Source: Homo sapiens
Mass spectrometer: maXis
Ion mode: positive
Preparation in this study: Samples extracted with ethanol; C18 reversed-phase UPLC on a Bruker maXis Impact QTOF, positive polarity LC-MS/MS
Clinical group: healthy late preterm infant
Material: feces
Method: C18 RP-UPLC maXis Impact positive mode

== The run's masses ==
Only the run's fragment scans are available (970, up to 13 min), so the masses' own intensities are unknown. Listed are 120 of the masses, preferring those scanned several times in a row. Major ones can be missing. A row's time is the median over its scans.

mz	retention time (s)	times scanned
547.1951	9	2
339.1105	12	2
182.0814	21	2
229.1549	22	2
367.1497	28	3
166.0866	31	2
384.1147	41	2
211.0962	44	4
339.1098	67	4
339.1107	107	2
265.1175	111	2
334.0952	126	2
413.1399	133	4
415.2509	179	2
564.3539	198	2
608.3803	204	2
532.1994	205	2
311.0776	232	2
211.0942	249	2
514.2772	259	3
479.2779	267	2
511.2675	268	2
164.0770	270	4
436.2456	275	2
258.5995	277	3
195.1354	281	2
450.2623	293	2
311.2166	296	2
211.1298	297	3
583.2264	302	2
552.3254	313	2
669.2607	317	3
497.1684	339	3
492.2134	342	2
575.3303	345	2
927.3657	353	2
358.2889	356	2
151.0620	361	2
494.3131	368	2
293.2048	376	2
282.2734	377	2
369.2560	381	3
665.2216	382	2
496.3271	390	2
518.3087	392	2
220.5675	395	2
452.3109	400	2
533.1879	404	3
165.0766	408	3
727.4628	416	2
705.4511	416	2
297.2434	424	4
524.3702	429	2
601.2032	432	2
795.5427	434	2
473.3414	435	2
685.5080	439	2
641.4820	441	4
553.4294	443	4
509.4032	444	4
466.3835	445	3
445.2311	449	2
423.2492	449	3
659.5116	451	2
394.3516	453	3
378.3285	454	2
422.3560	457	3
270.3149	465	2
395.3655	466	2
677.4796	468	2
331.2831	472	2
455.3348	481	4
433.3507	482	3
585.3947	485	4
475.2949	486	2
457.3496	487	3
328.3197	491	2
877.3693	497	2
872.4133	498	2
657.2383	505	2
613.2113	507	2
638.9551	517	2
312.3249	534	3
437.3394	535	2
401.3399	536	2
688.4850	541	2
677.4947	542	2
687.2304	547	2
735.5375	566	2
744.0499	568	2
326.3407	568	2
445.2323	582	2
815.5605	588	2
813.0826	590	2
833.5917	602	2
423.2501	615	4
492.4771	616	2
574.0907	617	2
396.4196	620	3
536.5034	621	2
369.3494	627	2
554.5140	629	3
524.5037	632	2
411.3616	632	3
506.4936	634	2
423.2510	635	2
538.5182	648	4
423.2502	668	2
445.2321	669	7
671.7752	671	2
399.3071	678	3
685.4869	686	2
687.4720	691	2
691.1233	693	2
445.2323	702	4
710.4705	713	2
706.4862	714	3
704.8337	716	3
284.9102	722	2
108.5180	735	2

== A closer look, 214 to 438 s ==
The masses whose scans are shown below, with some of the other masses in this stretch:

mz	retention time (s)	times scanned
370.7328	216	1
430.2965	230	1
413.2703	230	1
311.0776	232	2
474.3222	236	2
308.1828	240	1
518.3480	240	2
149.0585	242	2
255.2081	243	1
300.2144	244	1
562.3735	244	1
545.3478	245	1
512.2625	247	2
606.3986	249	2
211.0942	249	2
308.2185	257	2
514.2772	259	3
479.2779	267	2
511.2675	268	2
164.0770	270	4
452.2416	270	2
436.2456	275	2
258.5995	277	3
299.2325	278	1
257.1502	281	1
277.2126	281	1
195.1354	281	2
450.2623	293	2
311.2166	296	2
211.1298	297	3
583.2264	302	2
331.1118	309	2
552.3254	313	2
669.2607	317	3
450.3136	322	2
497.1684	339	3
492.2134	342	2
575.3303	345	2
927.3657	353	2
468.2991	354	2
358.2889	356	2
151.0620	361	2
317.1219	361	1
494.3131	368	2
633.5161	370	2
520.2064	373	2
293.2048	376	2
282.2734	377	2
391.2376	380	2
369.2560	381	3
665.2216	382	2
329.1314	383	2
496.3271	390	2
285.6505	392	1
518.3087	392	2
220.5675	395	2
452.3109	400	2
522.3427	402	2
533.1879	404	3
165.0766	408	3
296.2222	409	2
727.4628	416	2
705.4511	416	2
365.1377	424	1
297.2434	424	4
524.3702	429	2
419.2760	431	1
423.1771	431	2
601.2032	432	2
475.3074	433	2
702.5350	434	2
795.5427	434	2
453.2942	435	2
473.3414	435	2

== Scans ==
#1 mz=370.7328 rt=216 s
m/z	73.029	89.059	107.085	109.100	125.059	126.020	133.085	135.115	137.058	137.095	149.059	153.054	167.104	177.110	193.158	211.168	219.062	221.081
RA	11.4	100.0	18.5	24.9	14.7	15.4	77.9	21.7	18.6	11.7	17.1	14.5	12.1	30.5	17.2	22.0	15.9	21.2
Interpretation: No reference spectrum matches. Formula: undetermined. Fragments with one fitting formula: 89.059 C4H9O2+, 73.029 C3H5O2+. Possible markers: 89.059 (polyethylene glycol unit).

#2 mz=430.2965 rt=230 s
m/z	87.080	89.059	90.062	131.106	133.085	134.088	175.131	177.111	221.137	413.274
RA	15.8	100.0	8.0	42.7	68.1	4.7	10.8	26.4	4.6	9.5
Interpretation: [M+NH4]+ of C19H40O9; best candidate, uncertain: CCCOCCOCCOCCOCCOCCOCCOCCOCCO. Confidence 0.53. Likely class: Organooxygen compounds.
Peak assignments:
  413.274 C19H41O9+ loss of NH3
  221.137 C10H21O5+
  177.111 C8H17O4+
  175.131 C9H19O3+
  133.085 C6H13O3+
  131.106 C7H15O2+
  89.059 C4H9O2+
  87.080 C5H11O+
Candidates for C19H40O9 [M+NH4]+, with the chance of each:
  CCCOCCOCCOCCOCCOCCOCCOCCOCCO (53%)
  CC(C)OCCOCCOCCOCCOCCOCCOCCOCCO (7%)
  something else (40%)

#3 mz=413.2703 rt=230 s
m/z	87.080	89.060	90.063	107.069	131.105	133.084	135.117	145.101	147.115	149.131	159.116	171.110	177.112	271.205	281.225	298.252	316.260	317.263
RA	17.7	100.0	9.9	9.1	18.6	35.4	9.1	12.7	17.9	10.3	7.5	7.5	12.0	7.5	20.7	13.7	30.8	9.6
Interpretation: Comes out with scan 2, and together they fit one molecule, C19H40O9, as [M+NH4]+ there and [M+H]+ here. So this ion is probably C19H41O9+.
Peak assignments:
  177.112 C8H17O4+
  159.116 C12H15+
  149.131 C11H17+
  147.115 C11H15+
  145.101 C11H13+
  135.117 C10H15+
  133.084 C6H13O3+
  131.105 C7H15O2+
  107.069 C4H11O3+
  89.060 C4H9O2+
  87.080 C5H11O+
Candidates for C19H40O9 [M+H]+, with the chance of each:
  CCCOCCOCCOCCOCCOCCOCCOCCOCCO (9%)
  CC(C)OCCOCCOCCOCCOCCOCCOCCOCCO (3%)
  something else (88%)

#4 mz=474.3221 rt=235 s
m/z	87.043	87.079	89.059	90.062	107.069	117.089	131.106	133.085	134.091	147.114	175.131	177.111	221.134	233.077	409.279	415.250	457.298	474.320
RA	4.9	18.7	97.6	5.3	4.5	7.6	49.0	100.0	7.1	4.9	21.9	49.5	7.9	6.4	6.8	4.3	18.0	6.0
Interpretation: C21H48NO10+; most likely C21H44O10 as [M+NH4]+. No structure assigned. Confidence 0.97. Likely class: Organooxygen compounds.
Peak assignments:
  457.298 C21H45O10+ loss of NH3
  415.250 C18H39O10+ loss of C3H9N
  409.279 C20H41O8+
  221.134 C17H17+
  177.111 C8H17O4+
  175.131 C9H19O3+
  133.085 C6H13O3+
  131.106 C7H15O2+
  107.069 C4H11O3+
  89.059 C4H9O2+
  87.079 C5H11O+
  87.043 C4H7O2+
Candidates for C21H44O10 [M+NH4]+, with the chance of each:
  CCCOCCOCCOCCOCCOCCOCCOCCOCCOCCO (44%)
  CC(C)OCCOCCOCCOCCOCCOCCOCCOCCOCCO (14%)
  CC(C)C(O)COCCOCCOCCOCCOCCOCCOCCOCCO (4%)
  something else (38%)

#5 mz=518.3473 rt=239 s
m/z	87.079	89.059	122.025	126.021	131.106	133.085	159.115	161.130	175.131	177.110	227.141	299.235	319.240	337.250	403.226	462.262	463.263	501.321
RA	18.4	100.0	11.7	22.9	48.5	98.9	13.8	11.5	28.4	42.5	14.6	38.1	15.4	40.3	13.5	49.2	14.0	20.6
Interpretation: C23H52NO11+; most likely C23H48O11 as [M+NH4]+. No structure assigned. Confidence 0.86. Likely class: Organooxygen compounds. This scan alone may not settle the call.
Peak assignments:
  501.321 C23H49O11+ loss of NH3
  227.141 C16H19O+
  175.131 C9H19O3+
  159.115 C12H15+
  133.085 C6H13O3+
  131.106 C7H15O2+
  89.059 C4H9O2+
  87.079 C5H11O+
Candidates for C23H48O11 [M+NH4]+, with the chance of each:
  CCCOCCOCCOCCOCCOCCOCCOCCOCCOCCOCCO (18%)
  CC(C)OCCOCCOCCOCCOCCOCCOCCOCCOCCOCCO (15%)
  something else (67%)

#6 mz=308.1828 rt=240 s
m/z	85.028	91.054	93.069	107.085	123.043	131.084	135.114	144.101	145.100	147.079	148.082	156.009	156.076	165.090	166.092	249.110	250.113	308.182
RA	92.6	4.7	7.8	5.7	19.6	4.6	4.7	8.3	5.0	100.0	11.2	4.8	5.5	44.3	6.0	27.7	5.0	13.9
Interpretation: Ion formula C17H26NO4+; adduct and structure open. Confidence 1.00.
Peak assignments:
  308.182 precursor
  249.110 C14H17O4+ loss of C3H9N
  165.090 C10H13O2+
  147.079 C10H11O+
  145.100 C11H13+
  144.101 C7H14NO2+
  131.084 C10H11+
  123.043 C7H7O2+
  107.085 C8H11+
  93.069 C7H9+
  91.054 C7H7+
  85.028 C4H5O2+

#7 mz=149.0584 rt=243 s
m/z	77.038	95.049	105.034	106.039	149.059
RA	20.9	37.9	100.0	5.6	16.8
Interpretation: Ion formula C9H9O2+; adduct and structure open. Confidence 0.99.
Peak assignments:
  149.059 precursor
  105.034 C7H5O+ loss of C2H4O
  95.049 C6H7O+ loss of C3H2O
  77.038 C6H5+ loss of C3H4O2
Candidates, with the chance of each:
  2-Hydroxyethyl benzoate, O=C(OCCO)c1ccccc1 as [M+H-H2O]+ (24%)
  Vinyl benzoate, C=COC(=O)c1ccccc1 as [M+H]+ (16%)
  something else (60%)

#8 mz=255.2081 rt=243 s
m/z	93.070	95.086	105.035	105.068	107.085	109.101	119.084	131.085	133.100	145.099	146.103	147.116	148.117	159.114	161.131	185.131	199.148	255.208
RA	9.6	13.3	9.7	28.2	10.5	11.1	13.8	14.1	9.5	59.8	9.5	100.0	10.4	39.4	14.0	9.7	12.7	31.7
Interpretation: Best ion formula, uncertain: C19H27+. Confidence 0.82.
Peak assignments:
  255.208 precursor
  199.148 C15H19+ loss of C4H8
  185.131 C14H17+ loss of C5H10
  161.131 C12H17+ loss of C7H10
  147.116 C11H15+
  133.100 C10H13+
  131.085 C10H11+
  119.084 C9H11+
  109.101 C8H13+
  107.085 C8H11+
  95.086 C7H11+
  93.070 C7H9+
Candidates for C19H30O2 [M+H-2H2O]+, with the chance of each:
  Androsterone, CC12CCC3C(CCC4CC(O)CCC43C)C1CCC2=O (7%)
  CC12C=CCC1C1C(O)CC3CC(O)CCC3(C)C1CC2 (6%)
  something else (87%)

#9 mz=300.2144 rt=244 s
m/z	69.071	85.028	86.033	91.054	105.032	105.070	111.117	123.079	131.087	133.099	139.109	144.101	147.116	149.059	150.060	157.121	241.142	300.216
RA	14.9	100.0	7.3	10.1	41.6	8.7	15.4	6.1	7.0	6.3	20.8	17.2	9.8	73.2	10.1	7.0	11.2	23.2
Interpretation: acylcarnitine; CAR 9:1; C16H29NO4; [M+H]+.
Peak assignments:
  300.216 precursor
  241.142 C13H21O4+ loss of C3H9N
  157.121 C9H17O2+
  149.059 C9H9O2+
  147.116 C11H15+
  144.101 C7H14NO2+
  131.087 C10H11+
  123.079 C8H11O+
  111.117 C8H15+
  105.070 C8H9+
  105.032 C7H5O+
  91.054 C7H7+
  85.028 C4H5O2+
  69.071 C5H9+

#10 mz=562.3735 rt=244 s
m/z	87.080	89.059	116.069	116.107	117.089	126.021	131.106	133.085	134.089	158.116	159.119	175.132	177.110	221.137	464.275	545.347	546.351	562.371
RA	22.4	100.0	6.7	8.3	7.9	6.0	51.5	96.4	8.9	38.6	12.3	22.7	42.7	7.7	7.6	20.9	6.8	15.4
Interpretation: Ion formula C25H56NO12+; adduct and structure open. Confidence 0.99. Likely class: Organooxygen compounds.
Peak assignments:
  545.347 C25H53O12+ loss of NH3
  221.137 C10H21O5+
  175.132 C9H19O3+
  158.116 C8H16NO2+
  133.085 C6H13O3+
  131.106 C7H15O2+
  117.089 C6H13O2+
  89.059 C4H9O2+
  87.080 C5H11O+

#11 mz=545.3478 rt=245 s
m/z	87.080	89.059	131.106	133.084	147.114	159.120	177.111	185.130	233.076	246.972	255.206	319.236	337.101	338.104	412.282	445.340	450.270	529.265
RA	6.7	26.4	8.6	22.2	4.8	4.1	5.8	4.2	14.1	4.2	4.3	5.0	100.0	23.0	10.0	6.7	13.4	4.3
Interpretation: Best ion formula, uncertain: C25H53O12+. Another ion of the same compound would help confirm this. Some main peaks are unassigned, so the spectrum may be mixed.

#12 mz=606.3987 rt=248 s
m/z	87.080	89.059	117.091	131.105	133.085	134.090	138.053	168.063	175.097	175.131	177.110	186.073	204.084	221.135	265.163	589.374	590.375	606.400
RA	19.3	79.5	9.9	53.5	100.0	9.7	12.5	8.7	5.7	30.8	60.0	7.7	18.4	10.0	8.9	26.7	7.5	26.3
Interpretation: C27H60NO13+; most likely C27H56O13 as [M+NH4]+. No structure assigned. Confidence 0.95. Likely class: Organooxygen compounds.
Peak assignments:
  606.400 precursor
  589.374 C27H57O13+ loss of NH3
  265.163 C12H25O6+
  177.110 C8H17O4+
  175.097 C8H15O4+
  133.085 C6H13O3+
  131.105 C7H15O2+
  117.091 C6H13O2+
  89.059 C4H9O2+
  87.080 C5H11O+
Candidates for C27H56O13 [M+NH4]+, with the chance of each:
  CCCOCCOCCOCCOCCOCCOCCOCCOCCOCCOCCOCCOCCO (28%)
  CC(C)OCCOCCOCCOCCOCCOCCOCCOCCOCCOCCOCCOCCO (24%)
  something else (48%)

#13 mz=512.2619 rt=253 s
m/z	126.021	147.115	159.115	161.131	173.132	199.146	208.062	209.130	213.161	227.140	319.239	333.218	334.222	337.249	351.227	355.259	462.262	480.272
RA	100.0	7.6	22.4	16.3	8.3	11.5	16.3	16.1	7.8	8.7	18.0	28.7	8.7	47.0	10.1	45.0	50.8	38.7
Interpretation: Ion formula C26H42NO7S+; adduct and structure open. Confidence 0.99. Likely class: Steroids and steroid derivatives.
Peak assignments:
  355.259 C24H35O2+
  337.249 C24H33O+
  333.218 C24H29O+
  319.239 C24H31+
  209.130 C16H17+
  199.146 C15H19+
  173.132 C13H17+
  161.131 C12H17+
  159.115 C12H15+
  147.115 C11H15+
  126.021 C2H8NO3S+

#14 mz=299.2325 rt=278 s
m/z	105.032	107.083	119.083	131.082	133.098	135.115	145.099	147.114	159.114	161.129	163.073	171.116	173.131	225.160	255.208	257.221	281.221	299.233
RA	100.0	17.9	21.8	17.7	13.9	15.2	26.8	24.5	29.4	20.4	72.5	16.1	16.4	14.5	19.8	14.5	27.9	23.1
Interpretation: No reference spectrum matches. Formula: undetermined. Losses from the precursor: H2O to 281.221, C2H2O to 257.221.

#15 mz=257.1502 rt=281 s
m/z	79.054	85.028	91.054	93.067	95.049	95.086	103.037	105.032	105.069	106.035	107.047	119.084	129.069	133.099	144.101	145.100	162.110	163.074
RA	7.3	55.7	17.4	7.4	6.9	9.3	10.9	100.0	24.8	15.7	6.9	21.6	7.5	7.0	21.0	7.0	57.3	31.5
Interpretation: Ion formula C17H21O2+; adduct and structure open. This scan alone may not settle the call. Confidence 0.92.
Peak assignments:
  163.074 C10H11O2+ loss of C7H10
  145.100 C11H13+
  129.069 C10H9+
  119.084 C9H11+
  105.069 C8H9+
  105.032 C7H5O+
  95.086 C7H11+
  95.049 C6H7O+
  91.054 C7H7+
  85.028 C4H5O2+
  79.054 C6H7+

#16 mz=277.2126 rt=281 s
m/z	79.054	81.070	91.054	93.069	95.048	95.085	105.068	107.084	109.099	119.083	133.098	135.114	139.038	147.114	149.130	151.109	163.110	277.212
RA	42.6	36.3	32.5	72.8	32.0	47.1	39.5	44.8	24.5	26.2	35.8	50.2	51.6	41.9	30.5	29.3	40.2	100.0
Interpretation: Best ion formula, uncertain: C16H30NaO2+. Confidence 0.72.
Peak assignments:
  277.212 precursor
  163.110 C9H16NaO+
  151.109 C8H16NaO+
  95.048 C6H7O+
  93.069 C7H9+
  91.054 C7H7+
  81.070 C6H9+
  79.054 C6H7+

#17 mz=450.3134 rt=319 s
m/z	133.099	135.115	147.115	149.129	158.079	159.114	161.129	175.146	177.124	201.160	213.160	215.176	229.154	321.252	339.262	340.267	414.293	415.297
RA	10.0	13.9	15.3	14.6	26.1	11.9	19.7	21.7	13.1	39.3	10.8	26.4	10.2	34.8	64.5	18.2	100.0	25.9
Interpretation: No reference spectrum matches. Formula: undetermined. Losses from the precursor: 2 H2O to 414.293.

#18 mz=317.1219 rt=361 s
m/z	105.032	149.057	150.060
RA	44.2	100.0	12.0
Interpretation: Best ion formula, uncertain: C14H21O8+. The call may need more than this one scan. Some main peaks are unassigned, so the spectrum may be mixed.

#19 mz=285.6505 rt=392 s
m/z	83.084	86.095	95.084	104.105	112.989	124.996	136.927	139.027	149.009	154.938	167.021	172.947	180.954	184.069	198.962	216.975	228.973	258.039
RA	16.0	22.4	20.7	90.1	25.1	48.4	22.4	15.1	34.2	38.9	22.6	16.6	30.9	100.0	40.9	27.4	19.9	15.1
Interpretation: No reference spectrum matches. Formula: undetermined. Fragments with one fitting formula: 83.084 C6H11+.

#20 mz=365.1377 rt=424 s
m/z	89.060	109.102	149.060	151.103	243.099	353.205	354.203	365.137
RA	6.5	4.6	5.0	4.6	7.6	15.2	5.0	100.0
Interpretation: Best ion formula, uncertain: C20H22NaO5+. This scan alone may not settle the call.

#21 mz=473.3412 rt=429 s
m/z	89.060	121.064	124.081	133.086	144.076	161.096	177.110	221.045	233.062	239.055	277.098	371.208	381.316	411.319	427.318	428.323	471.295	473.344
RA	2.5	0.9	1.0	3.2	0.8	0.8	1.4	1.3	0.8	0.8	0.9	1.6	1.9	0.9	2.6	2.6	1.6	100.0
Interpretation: Best ion formula, uncertain: C26H49O7+. This scan alone may not settle the call.

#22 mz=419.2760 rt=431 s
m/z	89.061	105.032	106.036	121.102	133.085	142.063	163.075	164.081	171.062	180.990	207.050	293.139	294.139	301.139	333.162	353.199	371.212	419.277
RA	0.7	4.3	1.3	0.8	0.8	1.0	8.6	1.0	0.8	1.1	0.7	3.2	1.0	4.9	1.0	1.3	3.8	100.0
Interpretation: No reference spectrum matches. Formula: undetermined. Fragments with one fitting formula: 121.102 C9H13+, 89.061 C4H9O2+.

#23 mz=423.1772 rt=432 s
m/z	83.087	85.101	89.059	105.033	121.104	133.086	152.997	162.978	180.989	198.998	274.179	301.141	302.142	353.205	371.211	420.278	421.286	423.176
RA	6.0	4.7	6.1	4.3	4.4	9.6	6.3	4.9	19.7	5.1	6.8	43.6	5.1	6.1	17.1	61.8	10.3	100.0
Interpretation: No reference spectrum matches. Formula: undetermined. Fragments with one fitting formula: 89.059 C4H9O2+, 85.101 C6H13+.

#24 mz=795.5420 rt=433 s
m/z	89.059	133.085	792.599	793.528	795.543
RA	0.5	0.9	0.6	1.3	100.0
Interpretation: Best ion formula, uncertain: C39H80NaO14+. Another ion of the same compound would help confirm this.

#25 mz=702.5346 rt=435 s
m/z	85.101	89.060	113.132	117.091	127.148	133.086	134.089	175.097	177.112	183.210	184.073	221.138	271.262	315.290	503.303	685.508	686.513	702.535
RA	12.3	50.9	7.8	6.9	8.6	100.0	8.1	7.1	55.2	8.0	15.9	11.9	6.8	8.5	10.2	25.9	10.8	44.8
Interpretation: [M+NH4]+ of C35H72O12; a weak lead is CCCCCCCCCCCCCOCCOCCOCCOCCOCCOCCOCCOCCOCCOCCOCCO or something close to it. Confidence 0.51. Likely class: Organooxygen compounds. This scan alone may not settle the call.
Peak assignments:
  702.535 precursor
  685.508 C35H73O12+ loss of NH3
  503.303 C22H47O12+
  315.290 C19H39O3+
  271.262 C17H35O2+
  221.138 C10H21O5+
  183.210 C13H27+
  177.112 C8H17O4+
  175.097 C8H15O4+
  133.086 C6H13O3+
  127.148 C9H19+
  117.091 C6H13O2+
  113.132 C8H17+
  89.060 C4H9O2+
  85.101 C6H13+
Candidates for C35H72O12 [M+NH4]+, with the chance of each:
  CCCCCCCCCCCCCOCCOCCOCCOCCOCCOCCOCCOCCOCCOCCOCCO (37%)
  CC(C)CCCCCCCCCCOCCOCCOCCOCCOCCOCCOCCOCCOCCOCCOCCO (6%)
  something else (57%)

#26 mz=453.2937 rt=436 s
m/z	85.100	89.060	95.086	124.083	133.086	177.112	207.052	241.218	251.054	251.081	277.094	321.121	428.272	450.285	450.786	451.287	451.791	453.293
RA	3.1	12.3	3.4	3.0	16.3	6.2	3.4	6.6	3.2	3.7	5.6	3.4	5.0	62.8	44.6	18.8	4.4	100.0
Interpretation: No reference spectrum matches. Formula: undetermined. Fragments with one fitting formula: 95.086 C7H11+, 89.060 C4H9O2+. Possible markers: 89.060 (polyethylene glycol unit).

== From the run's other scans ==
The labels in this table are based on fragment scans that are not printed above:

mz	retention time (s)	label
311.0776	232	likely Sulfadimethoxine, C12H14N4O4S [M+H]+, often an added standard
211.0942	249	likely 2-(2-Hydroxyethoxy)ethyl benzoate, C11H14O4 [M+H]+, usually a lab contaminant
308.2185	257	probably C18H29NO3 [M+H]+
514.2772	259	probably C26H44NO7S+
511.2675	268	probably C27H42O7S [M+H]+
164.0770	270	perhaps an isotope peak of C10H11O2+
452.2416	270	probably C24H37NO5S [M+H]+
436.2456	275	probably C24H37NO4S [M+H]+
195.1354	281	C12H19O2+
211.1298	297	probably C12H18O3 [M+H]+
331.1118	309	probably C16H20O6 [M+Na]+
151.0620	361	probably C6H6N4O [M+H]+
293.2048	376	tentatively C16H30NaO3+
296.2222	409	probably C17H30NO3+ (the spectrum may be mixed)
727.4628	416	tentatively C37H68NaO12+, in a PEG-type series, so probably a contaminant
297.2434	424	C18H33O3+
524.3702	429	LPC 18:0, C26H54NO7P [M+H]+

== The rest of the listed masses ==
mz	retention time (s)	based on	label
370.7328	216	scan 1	unknown
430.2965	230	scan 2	tentatively CCCOCCOCCOCCOCCOCCOCCOCCOCCO, C19H40O9 [M+NH4]+, usually a lab contaminant
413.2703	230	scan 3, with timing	probably [M+H]+ of the molecule that gives 430.2965 (tentatively CCCOCCOCCOCCOCCOCCOCCOCCOCCO), usually a lab contaminant
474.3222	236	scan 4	probably C21H44O10 [M+NH4]+, in a PEG-type series, so probably a contaminant
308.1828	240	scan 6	C17H26NO4+
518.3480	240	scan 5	probably C23H48O11 [M+NH4]+, in a PEG-type series, so probably a contaminant
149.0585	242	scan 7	C9H9O2+
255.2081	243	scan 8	tentatively C19H27+
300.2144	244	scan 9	CAR 9:1, C16H29NO4 [M+H]+
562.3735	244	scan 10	C25H56NO12+, in a PEG-type series, so probably a contaminant
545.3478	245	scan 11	tentatively C25H53O12+ (the spectrum may be mixed)
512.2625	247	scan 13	C26H42NO7S+
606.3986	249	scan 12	probably C27H56O13 [M+NH4]+, in a PEG-type series, so probably a contaminant
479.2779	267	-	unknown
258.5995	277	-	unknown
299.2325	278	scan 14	unknown
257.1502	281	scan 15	probably C17H21O2+
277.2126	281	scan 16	tentatively C16H30NaO2+
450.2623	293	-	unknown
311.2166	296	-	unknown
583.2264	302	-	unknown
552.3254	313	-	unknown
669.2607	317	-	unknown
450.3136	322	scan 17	unknown
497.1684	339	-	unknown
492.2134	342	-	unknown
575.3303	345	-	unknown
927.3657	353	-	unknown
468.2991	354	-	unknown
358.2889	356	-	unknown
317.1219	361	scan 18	tentatively C14H21O8+ (the spectrum may be mixed)
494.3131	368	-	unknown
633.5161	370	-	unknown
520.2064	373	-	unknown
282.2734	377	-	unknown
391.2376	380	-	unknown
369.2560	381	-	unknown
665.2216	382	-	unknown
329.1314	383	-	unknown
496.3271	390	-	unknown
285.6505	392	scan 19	unknown
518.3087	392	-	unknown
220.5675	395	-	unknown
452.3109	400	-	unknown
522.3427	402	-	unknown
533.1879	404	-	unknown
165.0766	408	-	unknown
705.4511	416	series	probably an ethoxylated polymer, one of a series 44.026 Da apart in neutral mass
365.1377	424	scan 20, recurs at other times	tentatively C20H22NaO5+ (perhaps background, or a peak's tail)
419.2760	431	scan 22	unknown
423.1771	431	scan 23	unknown
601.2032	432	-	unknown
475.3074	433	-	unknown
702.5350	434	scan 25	tentatively CCCCCCCCCCCCCOCCOCCOCCOCCOCCOCCOCCOCCOCCOCCOCCO or an isomer, C35H72O12 [M+NH4]+, usually a lab contaminant
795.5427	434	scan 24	tentatively C39H80NaO14+
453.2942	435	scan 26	unknown
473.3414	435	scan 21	tentatively C26H49O7+

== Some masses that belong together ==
- At 230 s, 2 masses probably come from one molecule, tentatively CCCOCCOCCOCCOCCOCCOCCOCCOCCO (C19H40O9), usually a lab contaminant: 430.2965 [M+NH4]+ and 413.2703 [M+H]+.